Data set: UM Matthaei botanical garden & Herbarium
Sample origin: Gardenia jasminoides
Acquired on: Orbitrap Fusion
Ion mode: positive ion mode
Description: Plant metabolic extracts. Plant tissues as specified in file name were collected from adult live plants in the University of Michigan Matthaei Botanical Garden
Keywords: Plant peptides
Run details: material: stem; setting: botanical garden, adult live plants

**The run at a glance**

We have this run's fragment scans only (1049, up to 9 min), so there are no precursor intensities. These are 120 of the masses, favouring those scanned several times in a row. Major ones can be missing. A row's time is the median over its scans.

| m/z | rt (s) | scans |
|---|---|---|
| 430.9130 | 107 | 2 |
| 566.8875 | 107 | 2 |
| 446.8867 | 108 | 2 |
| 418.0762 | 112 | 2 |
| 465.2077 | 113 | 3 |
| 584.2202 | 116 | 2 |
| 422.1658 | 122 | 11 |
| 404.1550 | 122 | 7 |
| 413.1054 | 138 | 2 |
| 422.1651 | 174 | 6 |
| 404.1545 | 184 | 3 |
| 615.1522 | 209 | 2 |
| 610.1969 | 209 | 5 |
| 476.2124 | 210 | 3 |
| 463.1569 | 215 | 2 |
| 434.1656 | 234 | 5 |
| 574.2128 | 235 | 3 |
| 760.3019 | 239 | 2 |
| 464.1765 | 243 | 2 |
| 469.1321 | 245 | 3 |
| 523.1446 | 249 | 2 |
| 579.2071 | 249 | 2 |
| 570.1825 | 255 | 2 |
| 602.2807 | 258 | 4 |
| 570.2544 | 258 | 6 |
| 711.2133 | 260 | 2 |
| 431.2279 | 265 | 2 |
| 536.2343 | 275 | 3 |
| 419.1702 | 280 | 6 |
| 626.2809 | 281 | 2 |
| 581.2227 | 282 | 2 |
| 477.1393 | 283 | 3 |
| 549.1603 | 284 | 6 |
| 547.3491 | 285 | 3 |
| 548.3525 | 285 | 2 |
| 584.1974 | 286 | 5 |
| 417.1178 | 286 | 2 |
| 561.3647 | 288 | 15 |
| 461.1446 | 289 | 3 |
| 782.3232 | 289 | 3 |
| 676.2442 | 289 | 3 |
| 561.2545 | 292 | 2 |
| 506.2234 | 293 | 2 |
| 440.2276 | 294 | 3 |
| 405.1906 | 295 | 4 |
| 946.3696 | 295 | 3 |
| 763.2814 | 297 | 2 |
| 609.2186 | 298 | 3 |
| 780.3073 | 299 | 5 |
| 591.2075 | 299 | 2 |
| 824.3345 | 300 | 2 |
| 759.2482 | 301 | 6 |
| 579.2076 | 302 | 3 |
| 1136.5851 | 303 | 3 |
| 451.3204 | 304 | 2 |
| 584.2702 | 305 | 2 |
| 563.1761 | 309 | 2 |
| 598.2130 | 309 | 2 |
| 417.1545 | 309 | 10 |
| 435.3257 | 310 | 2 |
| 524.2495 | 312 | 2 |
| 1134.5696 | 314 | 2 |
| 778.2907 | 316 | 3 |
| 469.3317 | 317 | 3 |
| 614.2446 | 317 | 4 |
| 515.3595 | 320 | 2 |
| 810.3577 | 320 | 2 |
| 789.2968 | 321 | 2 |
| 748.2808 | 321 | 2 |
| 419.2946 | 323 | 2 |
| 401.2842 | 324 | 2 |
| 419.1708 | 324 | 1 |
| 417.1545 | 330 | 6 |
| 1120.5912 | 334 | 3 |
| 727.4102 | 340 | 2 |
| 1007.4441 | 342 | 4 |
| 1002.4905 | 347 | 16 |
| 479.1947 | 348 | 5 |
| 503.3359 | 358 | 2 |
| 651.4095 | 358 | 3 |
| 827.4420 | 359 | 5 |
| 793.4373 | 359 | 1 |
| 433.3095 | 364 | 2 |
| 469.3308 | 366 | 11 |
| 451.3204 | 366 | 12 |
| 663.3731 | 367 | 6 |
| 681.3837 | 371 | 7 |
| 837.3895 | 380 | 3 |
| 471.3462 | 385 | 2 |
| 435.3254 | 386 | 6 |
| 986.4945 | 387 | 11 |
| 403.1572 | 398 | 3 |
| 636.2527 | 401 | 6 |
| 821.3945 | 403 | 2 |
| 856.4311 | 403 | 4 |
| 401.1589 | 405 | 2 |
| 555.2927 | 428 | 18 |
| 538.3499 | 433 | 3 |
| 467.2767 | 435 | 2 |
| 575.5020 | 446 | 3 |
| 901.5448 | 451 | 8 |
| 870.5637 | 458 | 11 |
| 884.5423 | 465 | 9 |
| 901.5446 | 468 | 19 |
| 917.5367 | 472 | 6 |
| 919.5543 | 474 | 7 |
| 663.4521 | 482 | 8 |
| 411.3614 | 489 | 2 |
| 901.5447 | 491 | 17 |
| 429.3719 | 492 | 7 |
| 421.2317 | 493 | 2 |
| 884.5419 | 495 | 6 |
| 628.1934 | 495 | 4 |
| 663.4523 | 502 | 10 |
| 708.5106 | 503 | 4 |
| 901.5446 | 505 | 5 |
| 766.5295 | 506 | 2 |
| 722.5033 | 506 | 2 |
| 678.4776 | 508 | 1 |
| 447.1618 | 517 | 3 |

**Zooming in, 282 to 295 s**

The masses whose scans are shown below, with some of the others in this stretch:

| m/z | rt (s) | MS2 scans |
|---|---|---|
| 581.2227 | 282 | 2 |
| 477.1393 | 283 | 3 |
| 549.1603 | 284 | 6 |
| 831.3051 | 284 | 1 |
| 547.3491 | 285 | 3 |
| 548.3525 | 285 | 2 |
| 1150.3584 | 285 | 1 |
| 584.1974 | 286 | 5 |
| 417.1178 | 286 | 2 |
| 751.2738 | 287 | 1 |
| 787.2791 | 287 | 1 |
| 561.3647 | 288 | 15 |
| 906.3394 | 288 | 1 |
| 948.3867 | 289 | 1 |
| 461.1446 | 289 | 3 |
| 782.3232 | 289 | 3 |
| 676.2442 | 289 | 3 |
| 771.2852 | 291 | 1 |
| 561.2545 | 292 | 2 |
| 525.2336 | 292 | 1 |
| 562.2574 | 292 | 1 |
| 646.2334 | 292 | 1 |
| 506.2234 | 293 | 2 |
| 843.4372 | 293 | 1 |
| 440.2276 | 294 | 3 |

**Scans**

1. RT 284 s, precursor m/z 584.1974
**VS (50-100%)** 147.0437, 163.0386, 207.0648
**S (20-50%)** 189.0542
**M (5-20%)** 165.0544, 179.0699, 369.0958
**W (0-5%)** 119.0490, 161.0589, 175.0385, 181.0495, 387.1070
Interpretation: Fragment formulas: 207.0648 C11H11O4+, 189.0542 C11H9O3+, 163.0386 C9H7O3+, 147.0437 C9H7O2+. Ion C26H34NO14+, likely [M+NH4]+ of C26H30O14; structure open. Class: Prenol lipids.
Structure candidates for C26H30O14 [M+NH4]+, most likely first: 10-O-Caffeoyl-6-epiferetoside, COC(=O)C1=COC(OC2OC(CO)C(O)C(O)C2O)C2C(COC(=O)C=Cc3ccc(O)c(O)c3)=CC(O)C12: 0.22; COC(=O)C1=COC(OC2OC(CO)C(O)C(O)C2O)C2C(CO)=CC(OC(=O)C=Cc3ccc(O)c(O)c3)C12 (in silico): 0.09; COC(=O)C1=COC(OC2OC(CO)C(O)C(O)C2O)C2C1C=CC2(O)COC(=O)C=Cc1ccc(O)c(O)c1 (in silico): 0.06; something else: 0.63

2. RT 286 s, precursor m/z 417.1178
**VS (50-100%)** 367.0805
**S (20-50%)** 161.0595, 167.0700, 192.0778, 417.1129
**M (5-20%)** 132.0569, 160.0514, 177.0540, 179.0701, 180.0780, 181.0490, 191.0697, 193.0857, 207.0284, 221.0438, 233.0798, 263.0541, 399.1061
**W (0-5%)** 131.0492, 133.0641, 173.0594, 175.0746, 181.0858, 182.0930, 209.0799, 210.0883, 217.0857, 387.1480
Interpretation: Fragments: 367.0805 C20H15O7+, 207.0284 C10H7O5+, 167.0700 C9H11O3+, 161.0595 C10H9O2+. Tentatively Cleomiscosin C, COc1cc(C2Oc3c(OC)cc4ccc(=O)oc4c3OC2CO)cc(OC)c1O or a related isomer (C21H20O9, [M+H]+). Class: Coumarinolignans.
Structure candidates for C21H20O9 [M+H]+, most likely first: Cleomiscosin C, COc1cc(C2Oc3c(OC)cc4ccc(=O)oc4c3OC2CO)cc(OC)c1O: 0.23; Clemiscosin D, COc1cc(C2Oc3c(c(OC)cc4ccc(=O)oc34)OC2CO)cc(OC)c1O: 0.10; Aleuritin, COc1cc(C2Oc3c(OC)cc4oc(=O)ccc4c3OC2CO)cc(OC)c1O: 0.04; something else: 0.63

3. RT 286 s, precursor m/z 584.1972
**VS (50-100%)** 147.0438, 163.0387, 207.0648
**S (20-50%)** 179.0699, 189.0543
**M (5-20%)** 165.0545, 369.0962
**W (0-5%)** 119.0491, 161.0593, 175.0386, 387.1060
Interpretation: Fragment formulas: 207.0648 C11H11O4+, 189.0543 C11H9O3+, 179.0699 C10H11O3+, 165.0545 C9H9O3+, 163.0387 C9H7O3+, 147.0438 C9H7O2+. Ion C26H34NO14+, likely [M+NH4]+ of C26H30O14; structure open. Class: Prenol lipids.
Structure candidates for C26H30O14 [M+NH4]+, most likely first: 10-O-Caffeoyl-6-epiferetoside, COC(=O)C1=COC(OC2OC(CO)C(O)C(O)C2O)C2C(COC(=O)C=Cc3ccc(O)c(O)c3)=CC(O)C12: 0.22; COC(=O)C1=COC(OC2OC(CO)C(O)C(O)C2O)C2C(CO)=CC(OC(=O)C=Cc3ccc(O)c(O)c3)C12 (in silico): 0.09; COC(=O)C1=COC(OC2OC(CO)C(O)C(O)C2O)C2C1C=CC2(O)COC(=O)C=Cc1ccc(O)c(O)c1 (in silico): 0.06; something else: 0.63

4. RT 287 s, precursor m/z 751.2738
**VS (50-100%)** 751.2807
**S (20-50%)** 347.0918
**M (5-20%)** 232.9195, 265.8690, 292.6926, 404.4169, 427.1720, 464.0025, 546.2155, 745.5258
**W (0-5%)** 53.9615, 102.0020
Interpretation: Ion formula probably C34H48NaO17+. A better scan would help confirm this.

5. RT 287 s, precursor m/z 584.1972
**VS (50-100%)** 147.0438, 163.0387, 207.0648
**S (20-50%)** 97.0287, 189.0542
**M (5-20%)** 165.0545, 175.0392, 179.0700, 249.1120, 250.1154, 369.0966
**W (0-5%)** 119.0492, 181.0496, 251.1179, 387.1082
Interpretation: Assigned product ions: 207.0648 C11H11O4+, 189.0542 C11H9O3+, 163.0387 C9H7O3+, 147.0438 C9H7O2+. Ion C26H34NO14+, likely [M+NH4]+ of C26H30O14; structure open. Class: Prenol lipids.
Structure candidates for C26H30O14 [M+NH4]+, most likely first: 10-O-Caffeoyl-6-epiferetoside, COC(=O)C1=COC(OC2OC(CO)C(O)C(O)C2O)C2C(COC(=O)C=Cc3ccc(O)c(O)c3)=CC(O)C12: 0.22; COC(=O)C1=COC(OC2OC(CO)C(O)C(O)C2O)C2C(CO)=CC(OC(=O)C=Cc3ccc(O)c(O)c3)C12 (in silico): 0.09; COC(=O)C1=COC(OC2OC(CO)C(O)C(O)C2O)C2C1C=CC2(O)COC(=O)C=Cc1ccc(O)c(O)c1 (in silico): 0.06; something else: 0.63

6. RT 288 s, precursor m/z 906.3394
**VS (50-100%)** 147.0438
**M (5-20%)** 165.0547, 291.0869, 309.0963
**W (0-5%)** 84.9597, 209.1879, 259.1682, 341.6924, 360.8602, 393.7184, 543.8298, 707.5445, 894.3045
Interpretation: Fragment formulas: 309.0963 C15H17O7+, 291.0869 C15H15O6+, 165.0547 C9H9O3+, 147.0438 C9H7O2+. Ion formula probably C43H56NO20+.

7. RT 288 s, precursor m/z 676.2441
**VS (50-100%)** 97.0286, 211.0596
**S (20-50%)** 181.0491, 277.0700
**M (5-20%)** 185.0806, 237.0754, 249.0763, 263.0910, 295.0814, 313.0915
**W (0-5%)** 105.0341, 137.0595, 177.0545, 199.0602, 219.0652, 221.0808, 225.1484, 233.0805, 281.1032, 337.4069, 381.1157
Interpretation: Assigned ions: 211.0596 C10H11O5+, 181.0491 C9H9O4+, 97.0286 C5H5O2+. Ion C29H42NO17+, likely [M+NH4]+ of C29H38O17; structure open. Class: Tannins.
Structure candidates for C29H38O17 [M+NH4]+, most likely first: 5''-O-Syringoylkelampayoside A, COc1cc(C(=O)OCC2(O)COC(OCC3OC(Oc4cc(OC)c(OC)c(OC)c4)C(O)C(O)C3O)C2O)cc(OC)c1O: 0.13; COc1cc(C(=O)OCC2(O)COC(OCC3OC(Oc4c(OC)cc(CO)cc4OC)C(O)C(O)C3O)C2O)cc(OC)c1O: 0.09; Albibrissinoside A, COc1cc(C(=O)OCC2(O)COC(OC3C(Oc4cc(OC)c(OC)c(OC)c4)OC(CO)C(O)C3O)C2O)cc(OC)c1O: 0.04; COc1cc(C(=O)OCC2(O)COC(OC3C(CO)OC(Oc4cc(OC)c(OC)c(OC)c4)C(O)C3O)C2O)cc(OC)c1O: 0.03; something else: 0.71

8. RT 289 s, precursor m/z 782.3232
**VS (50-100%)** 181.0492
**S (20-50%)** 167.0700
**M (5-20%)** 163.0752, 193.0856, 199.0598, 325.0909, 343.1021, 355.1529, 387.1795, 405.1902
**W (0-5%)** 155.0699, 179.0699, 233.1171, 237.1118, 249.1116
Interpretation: Ion formula probably C37H52NO17+. Another ion of the same compound would help confirm this.

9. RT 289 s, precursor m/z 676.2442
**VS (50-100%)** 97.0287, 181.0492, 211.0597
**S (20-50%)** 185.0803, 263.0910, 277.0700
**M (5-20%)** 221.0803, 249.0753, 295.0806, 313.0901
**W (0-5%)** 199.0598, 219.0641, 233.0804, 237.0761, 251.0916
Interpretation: Assigned ions: 211.0597 C10H11O5+, 181.0492 C9H9O4+, 97.0287 C5H5O2+. Ion C29H42NO17+, likely [M+NH4]+ of C29H38O17; structure open. Class: Tannins.
Structure candidates for C29H38O17 [M+NH4]+, most likely first: 5''-O-Syringoylkelampayoside A, COc1cc(C(=O)OCC2(O)COC(OCC3OC(Oc4cc(OC)c(OC)c(OC)c4)C(O)C(O)C3O)C2O)cc(OC)c1O: 0.13; COc1cc(C(=O)OCC2(O)COC(OCC3OC(Oc4c(OC)cc(CO)cc4OC)C(O)C(O)C3O)C2O)cc(OC)c1O: 0.09; Albibrissinoside A, COc1cc(C(=O)OCC2(O)COC(OC3C(Oc4cc(OC)c(OC)c(OC)c4)OC(CO)C(O)C3O)C2O)cc(OC)c1O: 0.04; COc1cc(C(=O)OCC2(O)COC(OC3C(CO)OC(Oc4cc(OC)c(OC)c(OC)c4)C(O)C3O)C2O)cc(OC)c1O: 0.03; something else: 0.71

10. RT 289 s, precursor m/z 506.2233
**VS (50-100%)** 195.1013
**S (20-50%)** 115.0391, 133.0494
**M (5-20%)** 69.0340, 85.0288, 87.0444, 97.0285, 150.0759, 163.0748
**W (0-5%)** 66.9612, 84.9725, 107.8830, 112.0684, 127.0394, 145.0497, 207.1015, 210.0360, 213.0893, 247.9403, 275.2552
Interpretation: Ion C22H36NO12+, likely [M+NH4]+ of C22H32O12; structure open. Class: Organooxygen compounds.
Structure candidates for C22H32O12 [M+NH4]+, most likely first: C=CCc1cc(OC)c(OC2OC(COC3OCC(O)(CO)C3O)C(O)C(O)C2O)c(OC)c1 (in silico): 0.19; something else: 0.81

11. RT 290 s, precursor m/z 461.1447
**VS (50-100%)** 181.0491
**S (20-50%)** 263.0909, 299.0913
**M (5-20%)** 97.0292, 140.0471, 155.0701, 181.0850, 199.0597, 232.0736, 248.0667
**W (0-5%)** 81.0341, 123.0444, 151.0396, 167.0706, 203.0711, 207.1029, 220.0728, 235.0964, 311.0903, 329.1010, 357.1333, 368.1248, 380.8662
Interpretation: Peaks explained: 263.0909 C14H15O5+, 181.0491 C9H9O4+. The ion is C23H25O10+.

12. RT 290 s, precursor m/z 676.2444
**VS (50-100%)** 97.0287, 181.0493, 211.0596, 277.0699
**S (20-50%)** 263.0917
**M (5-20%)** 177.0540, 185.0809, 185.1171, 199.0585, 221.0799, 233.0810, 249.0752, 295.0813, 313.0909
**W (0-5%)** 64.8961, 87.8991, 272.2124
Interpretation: Ion C29H42NO17+, likely [M+NH4]+ of C29H38O17; structure open. Class: Tannins.
Structure candidates for C29H38O17 [M+NH4]+, most likely first: 5''-O-Syringoylkelampayoside A, COc1cc(C(=O)OCC2(O)COC(OCC3OC(Oc4cc(OC)c(OC)c(OC)c4)C(O)C(O)C3O)C2O)cc(OC)c1O: 0.13; COc1cc(C(=O)OCC2(O)COC(OCC3OC(Oc4c(OC)cc(CO)cc4OC)C(O)C(O)C3O)C2O)cc(OC)c1O: 0.09; Albibrissinoside A, COc1cc(C(=O)OCC2(O)COC(OC3C(Oc4cc(OC)c(OC)c(OC)c4)OC(CO)C(O)C3O)C2O)cc(OC)c1O: 0.04; COc1cc(C(=O)OCC2(O)COC(OC3C(CO)OC(Oc4cc(OC)c(OC)c(OC)c4)C(O)C3O)C2O)cc(OC)c1O: 0.03; something else: 0.71

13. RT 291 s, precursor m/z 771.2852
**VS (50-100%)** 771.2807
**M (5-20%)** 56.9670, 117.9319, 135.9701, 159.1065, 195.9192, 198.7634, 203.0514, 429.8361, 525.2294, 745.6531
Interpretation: The ion is C37H48NaO16+. A better scan would help confirm this.

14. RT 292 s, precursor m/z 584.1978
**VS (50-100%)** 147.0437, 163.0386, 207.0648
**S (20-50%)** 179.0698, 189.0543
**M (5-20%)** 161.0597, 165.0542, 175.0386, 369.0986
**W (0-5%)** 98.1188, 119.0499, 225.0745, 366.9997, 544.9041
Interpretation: Fragments: 207.0648 C11H11O4+, 189.0543 C11H9O3+, 179.0698 C10H11O3+, 165.0542 C9H9O3+, 163.0386 C9H7O3+, 147.0437 C9H7O2+. Ion C26H34NO14+, likely [M+NH4]+ of C26H30O14; structure open. Class: Prenol lipids.
Structure candidates for C26H30O14 [M+NH4]+, most likely first: 10-O-Caffeoyl-6-epiferetoside, COC(=O)C1=COC(OC2OC(CO)C(O)C(O)C2O)C2C(COC(=O)C=Cc3ccc(O)c(O)c3)=CC(O)C12: 0.22; COC(=O)C1=COC(OC2OC(CO)C(O)C(O)C2O)C2C(CO)=CC(OC(=O)C=Cc3ccc(O)c(O)c3)C12 (in silico): 0.09; COC(=O)C1=COC(OC2OC(CO)C(O)C(O)C2O)C2C1C=CC2(O)COC(=O)C=Cc1ccc(O)c(O)c1 (in silico): 0.06; something else: 0.63

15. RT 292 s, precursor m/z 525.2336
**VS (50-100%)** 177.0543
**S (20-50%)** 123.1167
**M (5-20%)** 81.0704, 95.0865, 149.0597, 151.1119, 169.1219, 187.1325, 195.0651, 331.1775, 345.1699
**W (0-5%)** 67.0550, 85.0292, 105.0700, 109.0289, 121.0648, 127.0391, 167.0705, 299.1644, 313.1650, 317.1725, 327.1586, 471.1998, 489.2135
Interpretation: Assigned ions: 195.0651 C10H11O4+, 187.1325 C10H19O3+, 177.0543 C10H9O3+, 169.1219 C10H17O2+, 149.0597 C9H9O2+, 123.1167 C9H15+. The ion is C26H37O11+.

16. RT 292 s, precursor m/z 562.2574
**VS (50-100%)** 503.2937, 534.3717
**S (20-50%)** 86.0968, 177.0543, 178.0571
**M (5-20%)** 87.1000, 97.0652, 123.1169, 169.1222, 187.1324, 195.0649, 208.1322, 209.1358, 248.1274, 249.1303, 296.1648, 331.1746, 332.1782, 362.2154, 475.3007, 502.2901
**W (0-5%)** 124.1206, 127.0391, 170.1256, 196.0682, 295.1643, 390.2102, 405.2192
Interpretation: Fragments with one fitting formula: 169.1222 C10H17O2+, 123.1169 C9H15+, 97.0652 C6H9O+, 86.0968 C5H12N+. Often a marker: 86.0968 (leucine or isoleucine immonium); isomers are possible.

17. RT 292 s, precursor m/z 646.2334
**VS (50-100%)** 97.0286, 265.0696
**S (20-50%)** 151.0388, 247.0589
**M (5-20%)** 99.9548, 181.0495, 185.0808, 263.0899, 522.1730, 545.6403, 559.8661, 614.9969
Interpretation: Tentatively COc1cc(C(=O)OCC2(O)COC(OCC3OC(Oc4cc(OC)c(OC)c(OC)c4)C(O)C(O)C3O)C2O)ccc1O or a related isomer (C28H36O16, [M+NH4]+). Class: Tannins.
Structure candidates for C28H36O16 [M+NH4]+, most likely first: COc1cc(C(=O)OCC2(O)COC(OCC3OC(Oc4cc(OC)c(OC)c(OC)c4)C(O)C(O)C3O)C2O)ccc1O: 0.36; COc1cc(C(=O)OCC2(O)COC(OC3C(Oc4cc(OC)c(OC)c(OC)c4)OC(CO)C(O)C3O)C2O)ccc1O: 0.11; something else: 0.53

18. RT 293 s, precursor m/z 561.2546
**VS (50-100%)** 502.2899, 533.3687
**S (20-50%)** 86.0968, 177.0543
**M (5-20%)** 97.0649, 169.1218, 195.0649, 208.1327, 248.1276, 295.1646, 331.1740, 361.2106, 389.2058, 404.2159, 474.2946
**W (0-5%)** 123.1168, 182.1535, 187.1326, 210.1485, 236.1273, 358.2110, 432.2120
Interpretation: Fragments with one fitting formula: 97.0649 C6H9O+, 86.0968 C5H12N+. Often a marker: 86.0968 (leucine or isoleucine immonium); isomers are possible.

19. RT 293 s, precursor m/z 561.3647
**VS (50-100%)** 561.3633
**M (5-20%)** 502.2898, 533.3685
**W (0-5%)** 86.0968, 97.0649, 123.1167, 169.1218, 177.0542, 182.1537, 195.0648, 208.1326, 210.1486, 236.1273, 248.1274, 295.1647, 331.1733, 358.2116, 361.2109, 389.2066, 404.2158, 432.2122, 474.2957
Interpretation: Precursor loses CO to 533.3685, C3H9N to 502.2898. Assigned product ions: 533.3685 C29H49N4O5+, 502.2898 C27H40N3O6+, 177.0542 C10H9O3+, 86.0968 C5H12N+. Ion formula probably C30H49N4O6+.

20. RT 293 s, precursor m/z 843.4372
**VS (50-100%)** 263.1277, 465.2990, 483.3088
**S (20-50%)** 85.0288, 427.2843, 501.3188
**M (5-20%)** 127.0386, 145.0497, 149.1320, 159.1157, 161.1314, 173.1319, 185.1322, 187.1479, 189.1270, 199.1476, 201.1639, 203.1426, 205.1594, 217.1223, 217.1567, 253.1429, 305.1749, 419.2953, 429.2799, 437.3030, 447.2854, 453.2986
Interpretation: Assigned product ions: 501.3188 C30H45O6+, 483.3088 C30H43O5+, 465.2990 C30H41O4+, 427.2843 C27H39O4+, 263.1277 C15H19O4+, 85.0288 C4H5O2+. Ion C42H67O17+, likely [M+H]+ of C42H66O17; structure open.

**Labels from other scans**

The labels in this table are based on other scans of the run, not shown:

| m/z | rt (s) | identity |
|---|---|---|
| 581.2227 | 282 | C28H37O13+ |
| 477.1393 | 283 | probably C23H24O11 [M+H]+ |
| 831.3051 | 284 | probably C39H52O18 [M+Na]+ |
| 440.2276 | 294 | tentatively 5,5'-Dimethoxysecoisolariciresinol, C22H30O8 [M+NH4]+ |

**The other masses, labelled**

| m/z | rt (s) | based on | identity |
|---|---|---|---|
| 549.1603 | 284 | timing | probably [M+H-H2O]+ of the molecule that gives 584.1974 (C26H30O14) |
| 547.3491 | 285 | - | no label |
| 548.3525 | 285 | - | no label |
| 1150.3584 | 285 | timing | probably [2M+NH4]+ of the molecule that gives 584.1974 (C26H30O14) |
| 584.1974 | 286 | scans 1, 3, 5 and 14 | probably C26H30O14 [M+NH4]+ |
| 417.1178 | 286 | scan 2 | tentatively Cleomiscosin C or an isomer, C21H20O9 [M+H]+ |
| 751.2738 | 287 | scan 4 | tentatively C34H48NaO17+ |
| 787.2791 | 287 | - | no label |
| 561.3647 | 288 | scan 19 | tentatively C30H49N4O6+ |
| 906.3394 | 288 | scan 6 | tentatively C43H56NO20+ |
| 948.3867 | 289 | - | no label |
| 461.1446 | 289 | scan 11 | C23H25O10+ |
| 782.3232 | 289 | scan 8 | tentatively C37H52NO17+ |
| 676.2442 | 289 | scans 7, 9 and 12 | probably C29H38O17 [M+NH4]+ |
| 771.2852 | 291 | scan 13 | probably C37H48NaO16+ |
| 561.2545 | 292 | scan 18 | no label |
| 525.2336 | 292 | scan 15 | C26H37O11+ |
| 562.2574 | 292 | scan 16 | no label |
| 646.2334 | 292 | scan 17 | tentatively COc1cc(C(=O)OCC2(O)COC(OCC3OC(Oc4cc(OC)c(OC)c(OC)c4)C(O)C(O)C3O)C2O)ccc1O or an isomer, C28H36O16 [M+NH4]+ |
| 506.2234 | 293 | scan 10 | probably C22H32O12 [M+NH4]+ |
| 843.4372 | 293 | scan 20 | probably C42H66O17 [M+H]+ |

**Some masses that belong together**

- At 286 s, 3 masses probably come from one molecule, C26H30O14: 584.1974 [M+NH4]+, 549.1603 [M+H-H2O]+ and 1150.3584 [2M+NH4]+.